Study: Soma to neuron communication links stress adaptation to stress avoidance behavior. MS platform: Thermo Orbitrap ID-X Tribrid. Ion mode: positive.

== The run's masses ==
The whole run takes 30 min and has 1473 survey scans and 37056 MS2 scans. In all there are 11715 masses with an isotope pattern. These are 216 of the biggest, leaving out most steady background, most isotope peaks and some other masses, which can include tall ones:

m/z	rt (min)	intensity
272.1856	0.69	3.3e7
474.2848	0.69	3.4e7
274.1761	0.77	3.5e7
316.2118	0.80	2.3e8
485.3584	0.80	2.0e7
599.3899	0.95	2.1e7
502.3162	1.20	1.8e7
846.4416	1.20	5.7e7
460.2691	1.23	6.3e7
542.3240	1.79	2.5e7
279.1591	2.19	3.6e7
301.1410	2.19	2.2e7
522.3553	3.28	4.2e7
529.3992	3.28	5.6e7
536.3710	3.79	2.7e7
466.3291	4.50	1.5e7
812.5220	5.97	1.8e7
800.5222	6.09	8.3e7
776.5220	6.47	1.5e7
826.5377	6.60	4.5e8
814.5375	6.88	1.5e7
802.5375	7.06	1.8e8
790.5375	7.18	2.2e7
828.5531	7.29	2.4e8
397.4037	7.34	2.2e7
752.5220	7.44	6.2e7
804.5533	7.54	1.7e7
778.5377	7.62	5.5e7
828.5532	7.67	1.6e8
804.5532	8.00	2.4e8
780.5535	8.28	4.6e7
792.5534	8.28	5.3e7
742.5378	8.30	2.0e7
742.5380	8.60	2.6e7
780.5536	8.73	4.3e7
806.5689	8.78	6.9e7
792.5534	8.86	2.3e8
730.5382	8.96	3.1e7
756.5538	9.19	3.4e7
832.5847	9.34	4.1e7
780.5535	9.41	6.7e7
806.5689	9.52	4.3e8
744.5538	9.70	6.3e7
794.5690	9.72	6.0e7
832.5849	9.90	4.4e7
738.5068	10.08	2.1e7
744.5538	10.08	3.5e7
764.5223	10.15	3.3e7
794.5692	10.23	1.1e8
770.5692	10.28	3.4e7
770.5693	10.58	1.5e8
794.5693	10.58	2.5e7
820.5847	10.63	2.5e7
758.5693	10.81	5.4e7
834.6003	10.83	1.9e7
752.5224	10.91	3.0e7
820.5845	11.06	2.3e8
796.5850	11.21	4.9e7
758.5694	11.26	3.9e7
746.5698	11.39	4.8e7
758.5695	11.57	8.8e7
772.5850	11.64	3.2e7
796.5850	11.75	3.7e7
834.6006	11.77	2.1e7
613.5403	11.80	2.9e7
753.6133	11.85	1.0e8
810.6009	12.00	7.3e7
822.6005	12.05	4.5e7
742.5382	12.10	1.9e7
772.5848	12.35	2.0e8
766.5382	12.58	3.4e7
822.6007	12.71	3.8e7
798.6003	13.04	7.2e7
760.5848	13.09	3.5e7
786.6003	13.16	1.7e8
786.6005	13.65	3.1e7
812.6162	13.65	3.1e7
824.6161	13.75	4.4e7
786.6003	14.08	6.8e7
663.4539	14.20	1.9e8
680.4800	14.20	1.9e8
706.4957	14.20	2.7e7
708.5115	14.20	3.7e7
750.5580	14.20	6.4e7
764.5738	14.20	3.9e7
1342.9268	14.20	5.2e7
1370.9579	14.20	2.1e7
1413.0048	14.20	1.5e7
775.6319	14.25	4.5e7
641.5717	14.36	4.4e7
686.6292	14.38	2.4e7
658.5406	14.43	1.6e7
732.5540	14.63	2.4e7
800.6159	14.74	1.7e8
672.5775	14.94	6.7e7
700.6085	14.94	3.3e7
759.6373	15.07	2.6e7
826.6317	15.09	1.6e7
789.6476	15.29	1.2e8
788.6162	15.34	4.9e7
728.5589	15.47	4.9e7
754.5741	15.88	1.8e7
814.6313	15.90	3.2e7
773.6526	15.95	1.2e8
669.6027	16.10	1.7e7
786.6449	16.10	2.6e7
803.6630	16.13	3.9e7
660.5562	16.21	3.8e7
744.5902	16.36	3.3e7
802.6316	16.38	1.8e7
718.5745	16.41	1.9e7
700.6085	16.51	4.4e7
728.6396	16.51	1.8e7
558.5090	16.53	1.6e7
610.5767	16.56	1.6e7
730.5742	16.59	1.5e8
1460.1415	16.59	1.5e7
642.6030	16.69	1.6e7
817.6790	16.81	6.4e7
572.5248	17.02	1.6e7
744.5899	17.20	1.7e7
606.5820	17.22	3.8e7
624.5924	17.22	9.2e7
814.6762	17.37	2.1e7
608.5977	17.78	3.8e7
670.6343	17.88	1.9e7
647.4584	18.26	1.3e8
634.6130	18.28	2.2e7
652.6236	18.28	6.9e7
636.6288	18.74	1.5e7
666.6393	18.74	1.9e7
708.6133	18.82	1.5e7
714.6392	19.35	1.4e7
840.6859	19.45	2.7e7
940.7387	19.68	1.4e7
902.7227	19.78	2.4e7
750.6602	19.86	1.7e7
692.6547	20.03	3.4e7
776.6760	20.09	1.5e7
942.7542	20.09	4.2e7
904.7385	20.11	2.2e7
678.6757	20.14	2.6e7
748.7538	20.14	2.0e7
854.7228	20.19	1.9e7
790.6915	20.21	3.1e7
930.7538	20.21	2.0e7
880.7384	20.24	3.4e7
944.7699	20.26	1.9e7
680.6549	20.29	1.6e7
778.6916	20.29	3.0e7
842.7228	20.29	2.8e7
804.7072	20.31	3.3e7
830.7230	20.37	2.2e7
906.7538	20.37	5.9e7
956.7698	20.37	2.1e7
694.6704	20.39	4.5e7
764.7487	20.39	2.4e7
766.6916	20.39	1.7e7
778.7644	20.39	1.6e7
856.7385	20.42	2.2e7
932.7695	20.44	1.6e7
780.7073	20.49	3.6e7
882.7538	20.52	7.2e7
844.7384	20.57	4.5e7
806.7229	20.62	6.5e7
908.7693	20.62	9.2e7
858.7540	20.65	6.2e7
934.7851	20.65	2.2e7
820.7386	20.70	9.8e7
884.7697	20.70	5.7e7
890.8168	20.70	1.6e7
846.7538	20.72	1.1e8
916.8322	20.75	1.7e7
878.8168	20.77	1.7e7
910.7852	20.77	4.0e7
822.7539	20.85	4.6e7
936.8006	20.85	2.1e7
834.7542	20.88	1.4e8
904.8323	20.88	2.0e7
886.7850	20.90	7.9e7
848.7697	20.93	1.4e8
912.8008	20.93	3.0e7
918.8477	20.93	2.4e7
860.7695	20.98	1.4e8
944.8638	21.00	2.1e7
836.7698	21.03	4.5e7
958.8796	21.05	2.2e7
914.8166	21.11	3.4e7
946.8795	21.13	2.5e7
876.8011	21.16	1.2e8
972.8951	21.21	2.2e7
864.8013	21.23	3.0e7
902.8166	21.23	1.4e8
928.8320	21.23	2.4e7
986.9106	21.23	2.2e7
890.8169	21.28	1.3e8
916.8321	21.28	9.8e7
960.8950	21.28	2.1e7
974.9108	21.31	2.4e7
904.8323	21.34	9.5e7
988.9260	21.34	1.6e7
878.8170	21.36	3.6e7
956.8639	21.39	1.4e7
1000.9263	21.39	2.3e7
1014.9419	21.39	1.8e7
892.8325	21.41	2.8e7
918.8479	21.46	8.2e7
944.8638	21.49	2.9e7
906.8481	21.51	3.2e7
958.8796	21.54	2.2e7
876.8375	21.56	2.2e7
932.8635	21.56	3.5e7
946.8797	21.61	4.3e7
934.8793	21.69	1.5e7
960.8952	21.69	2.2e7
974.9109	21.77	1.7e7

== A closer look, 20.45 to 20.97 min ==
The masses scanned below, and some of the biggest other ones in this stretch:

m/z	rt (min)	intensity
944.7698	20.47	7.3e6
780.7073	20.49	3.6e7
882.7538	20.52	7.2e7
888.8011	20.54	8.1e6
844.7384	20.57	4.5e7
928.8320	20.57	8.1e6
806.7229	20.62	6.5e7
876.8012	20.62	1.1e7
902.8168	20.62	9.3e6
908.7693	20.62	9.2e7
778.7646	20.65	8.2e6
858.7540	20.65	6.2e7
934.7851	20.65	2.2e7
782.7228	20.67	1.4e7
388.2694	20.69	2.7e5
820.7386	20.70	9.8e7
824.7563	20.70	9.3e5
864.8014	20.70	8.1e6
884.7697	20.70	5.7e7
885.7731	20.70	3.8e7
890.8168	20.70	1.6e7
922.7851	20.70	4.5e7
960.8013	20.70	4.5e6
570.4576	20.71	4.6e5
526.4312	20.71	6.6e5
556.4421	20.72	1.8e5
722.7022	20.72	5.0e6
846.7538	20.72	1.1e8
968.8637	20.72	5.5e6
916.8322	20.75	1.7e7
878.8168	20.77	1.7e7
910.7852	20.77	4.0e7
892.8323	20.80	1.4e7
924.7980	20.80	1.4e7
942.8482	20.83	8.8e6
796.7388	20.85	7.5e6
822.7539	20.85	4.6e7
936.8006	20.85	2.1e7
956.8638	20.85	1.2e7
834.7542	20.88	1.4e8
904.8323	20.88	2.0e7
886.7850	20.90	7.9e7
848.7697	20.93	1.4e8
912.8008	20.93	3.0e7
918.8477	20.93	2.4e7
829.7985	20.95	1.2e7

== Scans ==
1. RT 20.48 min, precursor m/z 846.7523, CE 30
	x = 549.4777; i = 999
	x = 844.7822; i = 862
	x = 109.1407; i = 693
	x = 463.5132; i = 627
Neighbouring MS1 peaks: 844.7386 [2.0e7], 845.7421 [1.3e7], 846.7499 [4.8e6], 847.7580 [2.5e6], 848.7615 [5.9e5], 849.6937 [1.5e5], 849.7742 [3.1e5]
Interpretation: Tentative composition C53H100NO6+. A better scan would help confirm this.

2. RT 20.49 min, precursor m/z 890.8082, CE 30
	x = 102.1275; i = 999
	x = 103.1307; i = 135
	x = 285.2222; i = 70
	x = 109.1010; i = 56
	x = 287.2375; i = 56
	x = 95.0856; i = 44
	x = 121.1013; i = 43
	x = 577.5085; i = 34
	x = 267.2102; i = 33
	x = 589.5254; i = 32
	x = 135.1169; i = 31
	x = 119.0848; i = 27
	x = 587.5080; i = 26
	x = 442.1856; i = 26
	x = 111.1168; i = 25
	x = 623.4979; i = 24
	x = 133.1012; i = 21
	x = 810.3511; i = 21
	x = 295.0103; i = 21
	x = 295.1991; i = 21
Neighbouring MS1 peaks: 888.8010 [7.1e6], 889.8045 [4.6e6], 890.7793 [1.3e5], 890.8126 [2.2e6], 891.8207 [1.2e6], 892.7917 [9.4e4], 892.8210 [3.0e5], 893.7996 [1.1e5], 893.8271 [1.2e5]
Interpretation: Tentative composition C56H106NO6+. The selected precursor is its M+2 isotope peak. (p = 0.66)

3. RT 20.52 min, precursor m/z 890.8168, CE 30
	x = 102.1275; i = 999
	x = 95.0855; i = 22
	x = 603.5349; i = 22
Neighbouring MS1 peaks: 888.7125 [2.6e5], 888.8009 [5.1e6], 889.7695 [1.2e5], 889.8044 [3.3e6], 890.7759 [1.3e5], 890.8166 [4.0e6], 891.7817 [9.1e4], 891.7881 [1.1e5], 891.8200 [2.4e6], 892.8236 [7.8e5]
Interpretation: Tentative composition C56H108NO6+. (p = 0.71)

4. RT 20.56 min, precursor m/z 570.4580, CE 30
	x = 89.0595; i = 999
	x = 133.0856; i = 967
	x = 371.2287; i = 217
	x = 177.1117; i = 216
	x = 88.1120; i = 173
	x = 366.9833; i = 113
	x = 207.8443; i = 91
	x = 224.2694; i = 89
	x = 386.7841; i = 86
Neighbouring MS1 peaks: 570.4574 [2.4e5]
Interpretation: Likely formula C29H60O9 ([M+NH4]+, ion C29H64NO9+). (p = 0.93). Class: Organooxygen compounds.
Possible structures for C29H60O9 [M+NH4]+ (probability): CCCCCCCCCCCC(C)OCCOCCOCCOCCOCCOCCOCCOCCO 26% | CCCCCCCCCCCCCOCCOCCOCCOCCOCCOCCOCCOCCO 14% | CCCCCCCCCCC(CC)OCCOCCOCCOCCOCCOCCOCCOCCO (in silico) 4% | CCCCCCC(CCCCCC)OCCOCCOCCOCCOCCOCCOCCOCCO (in silico) 3% | not listed 53%

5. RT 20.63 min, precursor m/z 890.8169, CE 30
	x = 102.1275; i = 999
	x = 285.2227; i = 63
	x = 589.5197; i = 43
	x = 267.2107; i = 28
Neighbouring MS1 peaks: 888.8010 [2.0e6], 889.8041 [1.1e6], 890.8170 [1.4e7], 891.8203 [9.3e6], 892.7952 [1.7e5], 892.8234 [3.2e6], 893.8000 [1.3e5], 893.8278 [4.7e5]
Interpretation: Tentative composition C56H108NO6+. (p = 0.71)

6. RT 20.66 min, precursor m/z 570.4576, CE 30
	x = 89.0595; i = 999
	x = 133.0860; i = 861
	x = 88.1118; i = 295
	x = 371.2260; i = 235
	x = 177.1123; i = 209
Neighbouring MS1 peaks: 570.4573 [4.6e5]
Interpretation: Ion formula C29H64NO9+; adduct and structure open. (p = 0.97) Class: Organooxygen compounds.

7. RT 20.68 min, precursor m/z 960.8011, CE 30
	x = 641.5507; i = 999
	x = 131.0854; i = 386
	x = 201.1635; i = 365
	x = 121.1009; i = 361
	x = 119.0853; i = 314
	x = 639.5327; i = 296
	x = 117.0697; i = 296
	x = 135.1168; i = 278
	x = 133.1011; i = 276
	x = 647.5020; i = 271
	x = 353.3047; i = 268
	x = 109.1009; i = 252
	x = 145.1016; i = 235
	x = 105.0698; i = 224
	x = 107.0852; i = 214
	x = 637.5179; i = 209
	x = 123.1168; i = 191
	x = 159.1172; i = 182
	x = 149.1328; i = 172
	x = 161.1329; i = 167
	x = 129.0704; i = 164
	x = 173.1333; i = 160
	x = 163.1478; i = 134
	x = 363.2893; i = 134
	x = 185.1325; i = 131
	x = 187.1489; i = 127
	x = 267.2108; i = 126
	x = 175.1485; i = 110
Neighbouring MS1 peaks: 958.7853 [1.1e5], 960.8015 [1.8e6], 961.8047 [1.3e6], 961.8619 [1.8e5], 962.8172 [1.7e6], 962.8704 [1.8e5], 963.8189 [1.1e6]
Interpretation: Lipid: TG 59:9 (C62H102O6, [M+NH4]+).

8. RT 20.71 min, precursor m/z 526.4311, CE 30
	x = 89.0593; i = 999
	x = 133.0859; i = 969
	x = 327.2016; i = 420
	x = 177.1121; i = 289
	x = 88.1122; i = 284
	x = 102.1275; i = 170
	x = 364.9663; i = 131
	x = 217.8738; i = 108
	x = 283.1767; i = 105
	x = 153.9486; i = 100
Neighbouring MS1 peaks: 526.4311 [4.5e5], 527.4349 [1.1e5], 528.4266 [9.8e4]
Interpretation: Ion formula C27H60NO8+; adduct and structure open. (p = 0.99) Class: Organooxygen compounds.

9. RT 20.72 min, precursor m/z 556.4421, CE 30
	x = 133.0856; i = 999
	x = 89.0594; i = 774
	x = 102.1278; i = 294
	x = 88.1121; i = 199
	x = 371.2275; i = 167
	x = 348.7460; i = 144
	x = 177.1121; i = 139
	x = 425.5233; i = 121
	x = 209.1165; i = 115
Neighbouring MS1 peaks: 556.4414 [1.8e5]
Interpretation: Ion formula C28H62NO9+; adduct and structure open. (p = 1.00) Class: Organooxygen compounds.

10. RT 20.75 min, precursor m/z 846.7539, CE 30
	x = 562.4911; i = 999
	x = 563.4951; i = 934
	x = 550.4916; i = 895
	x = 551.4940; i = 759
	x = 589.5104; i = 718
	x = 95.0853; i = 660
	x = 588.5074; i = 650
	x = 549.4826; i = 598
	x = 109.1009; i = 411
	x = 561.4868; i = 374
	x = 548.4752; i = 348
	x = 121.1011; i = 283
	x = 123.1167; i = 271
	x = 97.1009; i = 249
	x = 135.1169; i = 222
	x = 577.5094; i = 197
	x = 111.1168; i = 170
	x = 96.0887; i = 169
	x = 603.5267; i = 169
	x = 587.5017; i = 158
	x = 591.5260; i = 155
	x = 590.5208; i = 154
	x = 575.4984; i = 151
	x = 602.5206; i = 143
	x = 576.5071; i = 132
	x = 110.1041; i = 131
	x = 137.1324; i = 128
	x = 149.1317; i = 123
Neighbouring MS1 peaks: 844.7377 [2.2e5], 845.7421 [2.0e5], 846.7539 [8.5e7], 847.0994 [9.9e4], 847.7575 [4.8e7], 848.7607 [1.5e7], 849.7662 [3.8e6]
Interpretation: Ion formula C53H100NO6+; adduct and structure open.

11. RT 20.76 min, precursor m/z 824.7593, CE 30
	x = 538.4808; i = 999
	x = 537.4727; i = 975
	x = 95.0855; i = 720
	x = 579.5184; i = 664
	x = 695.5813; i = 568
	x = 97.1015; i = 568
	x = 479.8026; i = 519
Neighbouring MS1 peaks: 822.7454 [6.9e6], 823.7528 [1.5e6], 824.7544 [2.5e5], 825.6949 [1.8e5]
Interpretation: Tentative composition C51H100NO6+. The selected precursor is its M+2 isotope peak.

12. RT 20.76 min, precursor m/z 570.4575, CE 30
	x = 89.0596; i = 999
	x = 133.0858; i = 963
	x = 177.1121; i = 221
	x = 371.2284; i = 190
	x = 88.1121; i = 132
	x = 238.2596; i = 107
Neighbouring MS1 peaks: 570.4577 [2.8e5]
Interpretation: Likely formula C29H60O9 ([M+NH4]+, ion C29H64NO9+). (p = 0.95). Class: Organooxygen compounds.
Possible structures for C29H60O9 [M+NH4]+ (probability): CCCCCCCCCCCC(C)OCCOCCOCCOCCOCCOCCOCCOCCO 26% | CCCCCCCCCCCCCOCCOCCOCCOCCOCCOCCOCCOCCO 14% | CCCCCCCCCCC(CC)OCCOCCOCCOCCOCCOCCOCCOCCO (in silico) 4% | CCCCCCC(CCCCCC)OCCOCCOCCOCCOCCOCCOCCOCCO (in silico) 3% | not listed 53%

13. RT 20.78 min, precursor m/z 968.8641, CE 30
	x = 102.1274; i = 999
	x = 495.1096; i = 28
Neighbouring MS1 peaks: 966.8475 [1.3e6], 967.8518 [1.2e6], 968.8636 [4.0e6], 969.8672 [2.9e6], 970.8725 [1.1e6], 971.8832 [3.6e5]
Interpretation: Tentative composition C62H114NO6+. A better scan would help confirm this. (p = 0.89)

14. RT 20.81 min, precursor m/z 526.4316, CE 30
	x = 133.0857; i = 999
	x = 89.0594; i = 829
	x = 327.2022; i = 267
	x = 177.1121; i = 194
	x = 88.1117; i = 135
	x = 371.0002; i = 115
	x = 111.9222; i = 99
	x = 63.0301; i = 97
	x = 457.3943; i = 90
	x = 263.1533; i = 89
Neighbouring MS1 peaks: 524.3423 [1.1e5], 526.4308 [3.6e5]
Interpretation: Likely formula C27H56O8 ([M+NH4]+, ion C27H60NO8+). (p = 0.96). Class: Organooxygen compounds.
Possible structures for C27H56O8 [M+NH4]+ (probability): CCCCCCCCCCCCCOCCOCCOCCOCCOCCOCCOCCO 19% | CCCCCCCCCCCC(C)OCCOCCOCCOCCOCCOCCOCCO (in silico) 10% | not listed 71%

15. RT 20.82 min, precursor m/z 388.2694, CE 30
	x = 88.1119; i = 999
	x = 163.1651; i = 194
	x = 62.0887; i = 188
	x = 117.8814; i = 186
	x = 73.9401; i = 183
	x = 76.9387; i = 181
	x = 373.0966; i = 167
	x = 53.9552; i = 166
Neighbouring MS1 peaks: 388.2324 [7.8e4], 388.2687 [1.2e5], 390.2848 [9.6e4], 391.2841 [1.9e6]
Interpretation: Tentative composition C20H38NO6+. Some main peaks are unassigned, so the spectrum may be mixed.

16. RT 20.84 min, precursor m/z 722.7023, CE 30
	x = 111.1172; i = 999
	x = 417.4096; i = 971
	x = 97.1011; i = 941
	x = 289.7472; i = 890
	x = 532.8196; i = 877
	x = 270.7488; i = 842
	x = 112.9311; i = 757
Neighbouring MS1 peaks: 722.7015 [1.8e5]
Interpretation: Tentative composition C46H92NO4+. A better scan would help confirm this. Some main peaks are unassigned, so the spectrum may be mixed.

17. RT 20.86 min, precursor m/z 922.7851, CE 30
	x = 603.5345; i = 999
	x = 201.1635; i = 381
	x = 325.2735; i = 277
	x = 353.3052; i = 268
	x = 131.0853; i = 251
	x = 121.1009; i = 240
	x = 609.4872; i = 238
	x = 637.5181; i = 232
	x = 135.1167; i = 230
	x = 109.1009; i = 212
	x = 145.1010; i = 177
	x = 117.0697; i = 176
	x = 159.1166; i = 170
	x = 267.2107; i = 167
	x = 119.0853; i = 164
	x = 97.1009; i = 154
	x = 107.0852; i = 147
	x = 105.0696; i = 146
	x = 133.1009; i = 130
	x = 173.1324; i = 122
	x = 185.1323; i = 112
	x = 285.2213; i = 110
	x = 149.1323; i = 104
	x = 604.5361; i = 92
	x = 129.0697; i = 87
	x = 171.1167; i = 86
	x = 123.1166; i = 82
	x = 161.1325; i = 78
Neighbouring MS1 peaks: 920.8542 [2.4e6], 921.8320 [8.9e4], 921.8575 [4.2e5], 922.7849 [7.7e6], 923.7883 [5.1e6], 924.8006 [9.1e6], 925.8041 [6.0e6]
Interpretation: Tentative composition C59H104NO6+.

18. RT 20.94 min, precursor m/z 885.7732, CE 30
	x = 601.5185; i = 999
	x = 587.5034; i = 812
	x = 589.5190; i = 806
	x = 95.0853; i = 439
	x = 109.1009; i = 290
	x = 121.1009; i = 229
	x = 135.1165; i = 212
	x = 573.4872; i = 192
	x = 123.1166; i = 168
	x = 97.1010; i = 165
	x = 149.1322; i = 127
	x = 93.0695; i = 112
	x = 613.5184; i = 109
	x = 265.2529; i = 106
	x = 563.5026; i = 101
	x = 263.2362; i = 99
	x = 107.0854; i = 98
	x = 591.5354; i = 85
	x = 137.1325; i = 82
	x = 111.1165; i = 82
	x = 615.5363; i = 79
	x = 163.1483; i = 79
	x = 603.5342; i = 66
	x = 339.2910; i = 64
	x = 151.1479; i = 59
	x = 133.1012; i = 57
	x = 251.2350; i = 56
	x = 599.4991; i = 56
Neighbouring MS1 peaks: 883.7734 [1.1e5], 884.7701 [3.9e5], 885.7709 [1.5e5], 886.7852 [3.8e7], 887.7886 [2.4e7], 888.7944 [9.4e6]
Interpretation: Tentative composition C56H102NO6+.

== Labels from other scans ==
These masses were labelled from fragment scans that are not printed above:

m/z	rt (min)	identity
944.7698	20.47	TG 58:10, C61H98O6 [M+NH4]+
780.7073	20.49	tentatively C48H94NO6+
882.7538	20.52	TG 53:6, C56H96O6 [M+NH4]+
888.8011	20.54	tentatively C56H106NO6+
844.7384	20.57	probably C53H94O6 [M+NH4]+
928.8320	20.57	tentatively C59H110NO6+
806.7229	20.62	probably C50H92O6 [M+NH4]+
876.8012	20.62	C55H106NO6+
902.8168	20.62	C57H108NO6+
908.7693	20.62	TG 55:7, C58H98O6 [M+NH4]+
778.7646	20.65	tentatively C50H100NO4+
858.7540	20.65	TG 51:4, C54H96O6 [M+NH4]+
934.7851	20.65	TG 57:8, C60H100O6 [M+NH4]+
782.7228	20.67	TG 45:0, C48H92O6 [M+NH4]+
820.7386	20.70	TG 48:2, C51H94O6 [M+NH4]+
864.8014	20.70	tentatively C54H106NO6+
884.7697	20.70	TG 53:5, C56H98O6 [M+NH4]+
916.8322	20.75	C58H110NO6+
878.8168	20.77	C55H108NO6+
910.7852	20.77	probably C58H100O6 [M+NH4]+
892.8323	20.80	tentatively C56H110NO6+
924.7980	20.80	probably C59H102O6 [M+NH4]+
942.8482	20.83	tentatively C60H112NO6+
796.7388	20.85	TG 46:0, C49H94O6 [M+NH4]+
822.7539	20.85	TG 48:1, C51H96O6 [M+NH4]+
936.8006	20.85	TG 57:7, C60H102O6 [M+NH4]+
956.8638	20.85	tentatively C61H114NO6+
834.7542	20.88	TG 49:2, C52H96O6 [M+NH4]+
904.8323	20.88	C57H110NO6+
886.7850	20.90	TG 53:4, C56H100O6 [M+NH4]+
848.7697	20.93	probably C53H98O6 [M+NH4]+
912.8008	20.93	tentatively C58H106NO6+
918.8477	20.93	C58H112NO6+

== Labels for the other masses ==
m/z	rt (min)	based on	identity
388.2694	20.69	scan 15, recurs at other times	tentatively C20H38NO6+ (the spectrum may be mixed) (perhaps background, or a peak's tail)
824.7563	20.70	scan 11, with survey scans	probably an isotope peak of 820.7386
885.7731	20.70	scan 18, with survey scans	probably an isotope peak of 884.7697
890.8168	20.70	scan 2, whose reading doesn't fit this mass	unassigned
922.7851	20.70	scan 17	tentatively C59H104NO6+
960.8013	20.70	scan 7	TG 59:9, C62H102O6 [M+NH4]+
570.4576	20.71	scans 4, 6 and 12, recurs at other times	probably C29H60O9 [M+NH4]+ (perhaps background, or a peak's tail)
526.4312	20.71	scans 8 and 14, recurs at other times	probably C27H56O8 [M+NH4]+ (perhaps background, or a peak's tail)
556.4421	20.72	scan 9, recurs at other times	C28H62NO9+ (perhaps background, or a peak's tail)
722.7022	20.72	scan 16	tentatively C46H92NO4+ (the spectrum may be mixed)
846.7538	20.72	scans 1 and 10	tentatively C53H100NO6+
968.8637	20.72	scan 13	tentatively C62H114NO6+
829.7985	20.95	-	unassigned